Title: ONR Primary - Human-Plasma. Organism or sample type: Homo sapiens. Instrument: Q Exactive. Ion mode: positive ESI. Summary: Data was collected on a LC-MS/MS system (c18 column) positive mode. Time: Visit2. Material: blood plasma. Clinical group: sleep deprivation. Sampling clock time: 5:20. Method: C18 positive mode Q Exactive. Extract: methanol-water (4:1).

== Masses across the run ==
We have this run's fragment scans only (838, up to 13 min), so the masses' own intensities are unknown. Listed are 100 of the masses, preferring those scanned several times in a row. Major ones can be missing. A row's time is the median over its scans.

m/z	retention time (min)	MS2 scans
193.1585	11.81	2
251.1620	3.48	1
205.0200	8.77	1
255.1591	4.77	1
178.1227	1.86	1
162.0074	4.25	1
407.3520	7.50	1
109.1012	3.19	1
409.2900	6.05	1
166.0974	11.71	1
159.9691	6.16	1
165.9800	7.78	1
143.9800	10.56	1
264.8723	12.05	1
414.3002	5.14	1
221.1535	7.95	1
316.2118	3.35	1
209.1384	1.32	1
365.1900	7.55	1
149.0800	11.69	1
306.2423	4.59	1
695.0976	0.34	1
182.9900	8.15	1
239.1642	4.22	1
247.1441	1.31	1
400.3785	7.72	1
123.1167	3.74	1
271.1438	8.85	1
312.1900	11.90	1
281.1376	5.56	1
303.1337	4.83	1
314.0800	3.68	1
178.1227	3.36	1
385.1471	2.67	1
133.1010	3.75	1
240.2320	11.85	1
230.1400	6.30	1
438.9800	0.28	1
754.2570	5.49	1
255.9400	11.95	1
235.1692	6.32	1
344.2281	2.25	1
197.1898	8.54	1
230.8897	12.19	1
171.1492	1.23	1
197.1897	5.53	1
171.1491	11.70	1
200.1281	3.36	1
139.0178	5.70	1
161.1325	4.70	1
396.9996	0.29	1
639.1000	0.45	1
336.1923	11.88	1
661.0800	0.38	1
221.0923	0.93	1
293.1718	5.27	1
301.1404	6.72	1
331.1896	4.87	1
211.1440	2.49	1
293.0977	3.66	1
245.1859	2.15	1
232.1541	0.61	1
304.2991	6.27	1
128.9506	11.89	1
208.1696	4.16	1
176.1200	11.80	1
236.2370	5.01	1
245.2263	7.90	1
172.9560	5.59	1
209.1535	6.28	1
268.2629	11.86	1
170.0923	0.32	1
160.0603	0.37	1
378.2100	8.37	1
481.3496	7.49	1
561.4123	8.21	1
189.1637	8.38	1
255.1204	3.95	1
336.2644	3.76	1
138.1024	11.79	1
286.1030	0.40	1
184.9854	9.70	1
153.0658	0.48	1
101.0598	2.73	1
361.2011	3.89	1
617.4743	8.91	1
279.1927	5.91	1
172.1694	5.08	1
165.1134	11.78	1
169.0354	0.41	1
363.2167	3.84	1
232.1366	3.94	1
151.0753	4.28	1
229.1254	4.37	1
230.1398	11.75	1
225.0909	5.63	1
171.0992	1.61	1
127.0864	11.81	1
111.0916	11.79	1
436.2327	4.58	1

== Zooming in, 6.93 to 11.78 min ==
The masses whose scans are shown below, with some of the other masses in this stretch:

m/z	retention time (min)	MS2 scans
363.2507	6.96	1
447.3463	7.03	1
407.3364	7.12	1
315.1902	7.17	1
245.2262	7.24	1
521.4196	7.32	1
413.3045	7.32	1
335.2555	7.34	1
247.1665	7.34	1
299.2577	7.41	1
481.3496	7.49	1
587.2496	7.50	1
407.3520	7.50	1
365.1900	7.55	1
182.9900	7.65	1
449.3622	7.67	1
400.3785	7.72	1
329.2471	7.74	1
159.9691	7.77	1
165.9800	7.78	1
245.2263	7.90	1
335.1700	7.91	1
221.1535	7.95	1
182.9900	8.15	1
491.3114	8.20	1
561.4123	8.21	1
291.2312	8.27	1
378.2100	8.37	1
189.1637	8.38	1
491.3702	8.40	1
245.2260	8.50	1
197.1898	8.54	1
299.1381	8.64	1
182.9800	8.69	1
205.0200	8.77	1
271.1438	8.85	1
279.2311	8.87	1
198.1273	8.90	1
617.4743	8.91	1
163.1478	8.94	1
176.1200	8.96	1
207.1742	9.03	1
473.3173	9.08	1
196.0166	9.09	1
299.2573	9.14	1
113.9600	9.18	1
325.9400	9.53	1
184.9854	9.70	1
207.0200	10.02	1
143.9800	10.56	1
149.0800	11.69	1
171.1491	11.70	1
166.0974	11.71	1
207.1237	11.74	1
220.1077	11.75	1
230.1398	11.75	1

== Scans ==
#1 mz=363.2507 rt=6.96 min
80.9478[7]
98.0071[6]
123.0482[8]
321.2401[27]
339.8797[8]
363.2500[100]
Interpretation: Tentative composition C20H36NaO4+.

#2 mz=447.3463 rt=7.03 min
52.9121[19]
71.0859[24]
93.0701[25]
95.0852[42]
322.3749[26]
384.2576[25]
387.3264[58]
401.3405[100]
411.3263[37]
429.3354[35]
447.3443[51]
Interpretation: Composition C28H47O4+; not identified further.
Peak formulas, by exact mass: 71.0859 C5H11+; 93.0701 C7H9+; 95.0852 C7H11+; 387.3264 C26H43O2+ loss of C2H4O2; 401.3405 C27H45O2+ loss of CH2O2; 411.3263 C28H43O2+ loss of 2 H2O; 429.3354 C28H45O3+ loss of H2O; 447.3443 precursor

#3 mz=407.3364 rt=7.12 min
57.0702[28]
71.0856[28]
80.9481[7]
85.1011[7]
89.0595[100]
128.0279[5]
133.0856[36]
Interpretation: Level 3: C22H46O6 | [M+H]+ | Laureth-5 or isomer | CCCCCCCCCCCCOCCOCCOCCOCCOCCO The spectrum does not place double bonds or branches. (Organic oxygen compounds > Organooxygen compounds).
Peak formulas, by exact mass: 57.0702 C4H9+; 71.0856 C5H11+; 85.1011 C6H13+

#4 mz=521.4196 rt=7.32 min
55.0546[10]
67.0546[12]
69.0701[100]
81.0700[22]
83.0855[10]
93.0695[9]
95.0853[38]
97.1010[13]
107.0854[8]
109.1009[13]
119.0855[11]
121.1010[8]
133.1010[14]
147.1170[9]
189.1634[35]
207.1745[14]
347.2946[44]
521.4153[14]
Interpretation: Composition C32H57O5+; not identified further.
Peak formulas, by exact mass: 55.0546 C4H7+; 67.0546 C5H7+; 69.0701 C5H9+; 81.0700 C6H9+; 83.0855 C6H11+; 93.0695 C7H9+; 95.0853 C7H11+; 97.1010 C7H13+; 107.0854 C8H11+; 109.1009 C8H13+; 119.0855 C9H11+; 121.1010 C9H13+; 133.1010 C10H13+; 147.1170 C11H15+; 189.1634 C14H21+; 207.1745 C14H23O+; 347.2946 C23H39O2+; 521.4153 precursor

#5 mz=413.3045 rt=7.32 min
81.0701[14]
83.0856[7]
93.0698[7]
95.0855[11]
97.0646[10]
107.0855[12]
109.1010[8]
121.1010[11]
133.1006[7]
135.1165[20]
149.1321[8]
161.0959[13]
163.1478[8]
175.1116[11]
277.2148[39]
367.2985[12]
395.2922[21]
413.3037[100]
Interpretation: C27H41O3+; most likely C27H40O3 as [M+H]+. No structure assigned. Class: Steroids and steroid derivatives.
Candidates for C27H40O3 [M+H]+, with the chance of each: CC(CCCC(C)C1CCC2C3C=CC4=CC(=O)CCC4(C)C3CCC12C)C(=O)O (in silico) (15%); COC(=O)CCCCC(C)C1CCC2C3C=CC4=CC(=O)CCC4(C)C3CCC12C (4%); other (81%)
Peak formulas, by exact mass: 81.0701 C6H9+; 83.0856 C6H11+; 93.0698 C7H9+; 95.0855 C7H11+; 97.0646 C6H9O+; 107.0855 C8H11+; 109.1010 C8H13+; 121.1010 C9H13+; 133.1006 C10H13+; 135.1165 C10H15+; 149.1321 C11H17+; 161.0959 C11H13O+; 163.1478 C12H19+; 175.1116 C12H15O+; 277.2148 C18H29O2+; 367.2985 C26H39O+ loss of CH2O2; 413.3037 precursor

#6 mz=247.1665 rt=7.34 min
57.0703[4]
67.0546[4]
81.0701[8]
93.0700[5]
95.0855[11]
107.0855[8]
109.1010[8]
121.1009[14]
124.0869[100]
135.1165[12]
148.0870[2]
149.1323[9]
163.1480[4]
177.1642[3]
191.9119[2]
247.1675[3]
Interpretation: Composition C12H19N6+; not identified further.
Peak formulas, by exact mass: 67.0546 C5H7+; 81.0701 C6H9+; 93.0700 C7H9+; 95.0855 C7H11+; 107.0855 C8H11+; 109.1010 C8H13+; 124.0869 C6H10N3+; 247.1675 precursor

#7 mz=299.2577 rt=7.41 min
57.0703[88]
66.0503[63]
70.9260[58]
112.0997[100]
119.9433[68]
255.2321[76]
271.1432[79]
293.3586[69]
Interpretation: Tentative composition C18H35O3+.

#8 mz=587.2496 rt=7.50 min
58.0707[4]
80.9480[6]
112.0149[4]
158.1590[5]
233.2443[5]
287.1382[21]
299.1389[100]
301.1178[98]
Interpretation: Composition C32H35N4O7+; not identified further. Class: Tetrapyrroles and derivatives.
Peak formulas, by exact mass: 112.0149 C3H2N3O2+; 287.1382 C16H19N2O3+; 299.1389 C17H19N2O3+; 301.1178 C16H17N2O4+

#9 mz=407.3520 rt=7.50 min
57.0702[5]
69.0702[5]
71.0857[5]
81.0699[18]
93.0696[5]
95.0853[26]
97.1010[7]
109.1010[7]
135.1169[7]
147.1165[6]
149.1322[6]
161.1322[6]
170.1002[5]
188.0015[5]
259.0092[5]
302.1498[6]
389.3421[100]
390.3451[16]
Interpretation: Composition C26H47O3+; not identified further.
Peak formulas, by exact mass: 57.0702 C4H9+; 69.0702 C5H9+; 71.0857 C5H11+; 81.0699 C6H9+; 93.0696 C7H9+; 95.0853 C7H11+; 97.1010 C7H13+; 109.1010 C8H13+; 135.1169 C10H15+; 147.1165 C11H15+; 149.1322 C11H17+; 161.1322 C12H17+; 389.3421 C26H45O2+ loss of H2O

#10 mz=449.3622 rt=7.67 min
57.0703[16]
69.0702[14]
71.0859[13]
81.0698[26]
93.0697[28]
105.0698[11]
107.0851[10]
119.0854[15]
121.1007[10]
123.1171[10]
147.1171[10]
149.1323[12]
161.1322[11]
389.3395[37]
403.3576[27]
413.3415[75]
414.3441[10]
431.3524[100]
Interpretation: Composition C28H49O4+; not identified further.
Peak formulas, by exact mass: 57.0703 C4H9+; 69.0702 C5H9+; 71.0859 C5H11+; 81.0698 C6H9+; 93.0697 C7H9+; 105.0698 C8H9+; 107.0851 C8H11+; 119.0854 C9H11+; 121.1007 C9H13+; 123.1171 C9H15+; 147.1171 C11H15+; 149.1323 C11H17+; 161.1322 C12H17+; 389.3395 C26H45O2+ loss of C2H4O2; 403.3576 C27H47O2+ loss of CH2O2; 413.3415 C28H45O2+ loss of 2 H2O; 431.3524 C28H47O3+ loss of H2O

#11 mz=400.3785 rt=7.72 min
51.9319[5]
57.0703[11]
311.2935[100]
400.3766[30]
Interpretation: Composition C24H50NO3+; not identified further.
Peak formulas, by exact mass: 57.0703 C4H9+; 311.2935 C20H39O2+ loss of C4H11NO; 400.3766 precursor

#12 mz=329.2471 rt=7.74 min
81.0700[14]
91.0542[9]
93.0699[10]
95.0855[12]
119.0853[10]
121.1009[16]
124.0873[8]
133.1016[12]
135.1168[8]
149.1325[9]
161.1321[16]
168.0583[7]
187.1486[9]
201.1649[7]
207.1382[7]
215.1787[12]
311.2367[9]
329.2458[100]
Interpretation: Composition C22H33O2+; not identified further. Class: Fatty Acyls.
Peak formulas, by exact mass: 81.0700 C6H9+; 91.0542 C7H7+; 93.0699 C7H9+; 95.0855 C7H11+; 119.0853 C9H11+; 121.1009 C9H13+; 133.1016 C10H13+; 135.1168 C10H15+; 149.1325 C11H17+; 161.1321 C12H17+; 187.1486 C14H19+; 207.1382 C13H19O2+; 215.1787 C16H23+; 311.2367 C22H31O+ loss of H2O; 329.2458 precursor

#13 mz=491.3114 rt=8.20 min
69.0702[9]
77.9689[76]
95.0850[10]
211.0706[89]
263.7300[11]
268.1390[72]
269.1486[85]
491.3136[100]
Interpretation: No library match. No confident formula. Low-mass fragments fit 95.0850 C7H11+, 69.0702 C5H9+.

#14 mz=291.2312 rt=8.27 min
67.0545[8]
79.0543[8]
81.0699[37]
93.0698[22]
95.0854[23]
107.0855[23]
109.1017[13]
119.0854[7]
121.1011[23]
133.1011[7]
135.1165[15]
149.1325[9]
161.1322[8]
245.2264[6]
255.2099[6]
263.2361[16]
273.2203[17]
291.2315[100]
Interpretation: Composition C19H31O2+; not identified further. Class: Fatty Acyls.
Peak formulas, by exact mass: 67.0545 C5H7+; 79.0543 C6H7+; 81.0699 C6H9+; 93.0698 C7H9+; 95.0854 C7H11+; 107.0855 C8H11+; 109.1017 C8H13+; 119.0854 C9H11+; 121.1011 C9H13+; 133.1011 C10H13+; 135.1165 C10H15+; 149.1325 C11H17+; 161.1322 C12H17+; 245.2264 C18H29+ loss of CH2O2; 255.2099 C19H27+ loss of 2 H2O; 263.2361 C18H31O+ loss of CO; 273.2203 C19H29O+ loss of H2O; 291.2315 precursor

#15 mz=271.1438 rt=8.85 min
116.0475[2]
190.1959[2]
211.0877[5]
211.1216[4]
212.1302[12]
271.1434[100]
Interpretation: C16H19N2O2+; most likely C16H18N2O2 as [M+H]+. No structure assigned.

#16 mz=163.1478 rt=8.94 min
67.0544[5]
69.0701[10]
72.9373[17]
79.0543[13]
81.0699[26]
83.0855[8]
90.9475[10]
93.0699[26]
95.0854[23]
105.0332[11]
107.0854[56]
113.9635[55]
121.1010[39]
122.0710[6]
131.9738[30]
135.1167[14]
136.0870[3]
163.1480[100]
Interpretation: Composition C12H19+; not identified further.
Peak formulas, by exact mass: 67.0544 C5H7+ loss of C7H12; 69.0701 C5H9+ loss of C7H10; 79.0543 C6H7+ loss of C6H12; 81.0699 C6H9+ loss of C6H10; 83.0855 C6H11+ loss of C6H8; 93.0699 C7H9+ loss of C5H10; 95.0854 C7H11+ loss of C5H8; 107.0854 C8H11+ loss of C4H8; 121.1010 C9H13+ loss of C3H6; 135.1167 C10H15+ loss of C2H4; 163.1480 precursor

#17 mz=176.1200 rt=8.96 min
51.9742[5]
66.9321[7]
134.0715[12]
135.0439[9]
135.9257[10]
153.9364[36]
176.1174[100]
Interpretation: Reads as inorganic or metal-containing ion. This scan alone may not settle the call.

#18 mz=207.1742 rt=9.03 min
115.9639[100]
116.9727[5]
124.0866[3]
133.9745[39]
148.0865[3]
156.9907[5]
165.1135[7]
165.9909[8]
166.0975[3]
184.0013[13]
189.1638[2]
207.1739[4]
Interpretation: Composition C14H23O+; not identified further. This scan alone may not settle the call. Much of the strong signal is not assigned to this ion.

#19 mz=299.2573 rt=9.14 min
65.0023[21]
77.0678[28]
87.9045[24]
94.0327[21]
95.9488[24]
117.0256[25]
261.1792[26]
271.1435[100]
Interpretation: Tentative composition C18H35O3+. Another ion of the same compound would help confirm this.

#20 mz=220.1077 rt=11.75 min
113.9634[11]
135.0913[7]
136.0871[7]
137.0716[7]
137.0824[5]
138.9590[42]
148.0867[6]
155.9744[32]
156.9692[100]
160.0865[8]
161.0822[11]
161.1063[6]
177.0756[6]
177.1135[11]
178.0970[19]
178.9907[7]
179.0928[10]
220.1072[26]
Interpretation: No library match. No confident formula. Losses from the precursor: C2H2O to 178.0970. Low-mass fragments fit 161.0822 C8H9N4+, 160.0865 C9H10N3+, 148.0867 C8H10N3+, 136.0871 C7H10N3+, 135.0913 C8H11N2+.

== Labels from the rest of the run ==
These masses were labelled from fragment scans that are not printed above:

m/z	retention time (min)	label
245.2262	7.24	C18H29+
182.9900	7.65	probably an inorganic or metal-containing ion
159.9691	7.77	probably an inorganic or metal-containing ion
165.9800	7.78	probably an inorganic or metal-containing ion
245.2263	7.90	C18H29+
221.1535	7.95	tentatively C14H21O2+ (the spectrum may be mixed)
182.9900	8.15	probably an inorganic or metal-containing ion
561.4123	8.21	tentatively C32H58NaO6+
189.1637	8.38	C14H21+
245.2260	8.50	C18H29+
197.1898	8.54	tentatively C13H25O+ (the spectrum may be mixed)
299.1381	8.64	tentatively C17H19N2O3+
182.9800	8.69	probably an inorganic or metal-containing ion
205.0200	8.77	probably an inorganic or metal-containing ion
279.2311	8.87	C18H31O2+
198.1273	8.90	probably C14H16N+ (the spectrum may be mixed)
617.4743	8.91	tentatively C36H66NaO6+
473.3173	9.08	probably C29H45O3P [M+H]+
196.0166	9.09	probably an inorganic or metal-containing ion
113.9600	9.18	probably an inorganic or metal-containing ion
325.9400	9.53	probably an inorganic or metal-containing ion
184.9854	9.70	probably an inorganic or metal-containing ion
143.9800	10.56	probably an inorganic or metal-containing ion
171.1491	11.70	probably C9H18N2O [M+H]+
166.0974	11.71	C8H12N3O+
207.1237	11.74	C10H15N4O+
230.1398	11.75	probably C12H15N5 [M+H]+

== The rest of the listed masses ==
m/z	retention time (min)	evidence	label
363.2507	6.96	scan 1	tentatively C20H36NaO4+
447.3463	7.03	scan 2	C28H47O4+
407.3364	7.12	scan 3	tentatively Laureth-5 or an isomer, C22H46O6 [M+H]+, usually a lab contaminant
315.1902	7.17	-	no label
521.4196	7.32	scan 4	C32H57O5+
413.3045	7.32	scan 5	probably C27H40O3 [M+H]+
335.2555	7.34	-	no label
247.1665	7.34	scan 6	C12H19N6+
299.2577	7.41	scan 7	tentatively C18H35O3+
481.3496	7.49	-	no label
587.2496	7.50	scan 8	C32H35N4O7+
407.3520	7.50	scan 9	C26H47O3+
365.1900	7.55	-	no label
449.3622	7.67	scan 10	C28H49O4+
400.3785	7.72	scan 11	C24H50NO3+
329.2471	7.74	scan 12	C22H33O2+
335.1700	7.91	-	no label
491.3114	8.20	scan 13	no label
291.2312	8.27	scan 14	C19H31O2+
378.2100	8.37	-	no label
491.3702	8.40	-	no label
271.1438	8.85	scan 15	probably C16H18N2O2 [M+H]+
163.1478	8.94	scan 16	C12H19+
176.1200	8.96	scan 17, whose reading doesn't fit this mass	no label
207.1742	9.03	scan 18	probably C14H23O+ (the spectrum may be mixed)
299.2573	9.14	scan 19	tentatively C18H35O3+
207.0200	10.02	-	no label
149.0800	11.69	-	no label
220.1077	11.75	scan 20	no label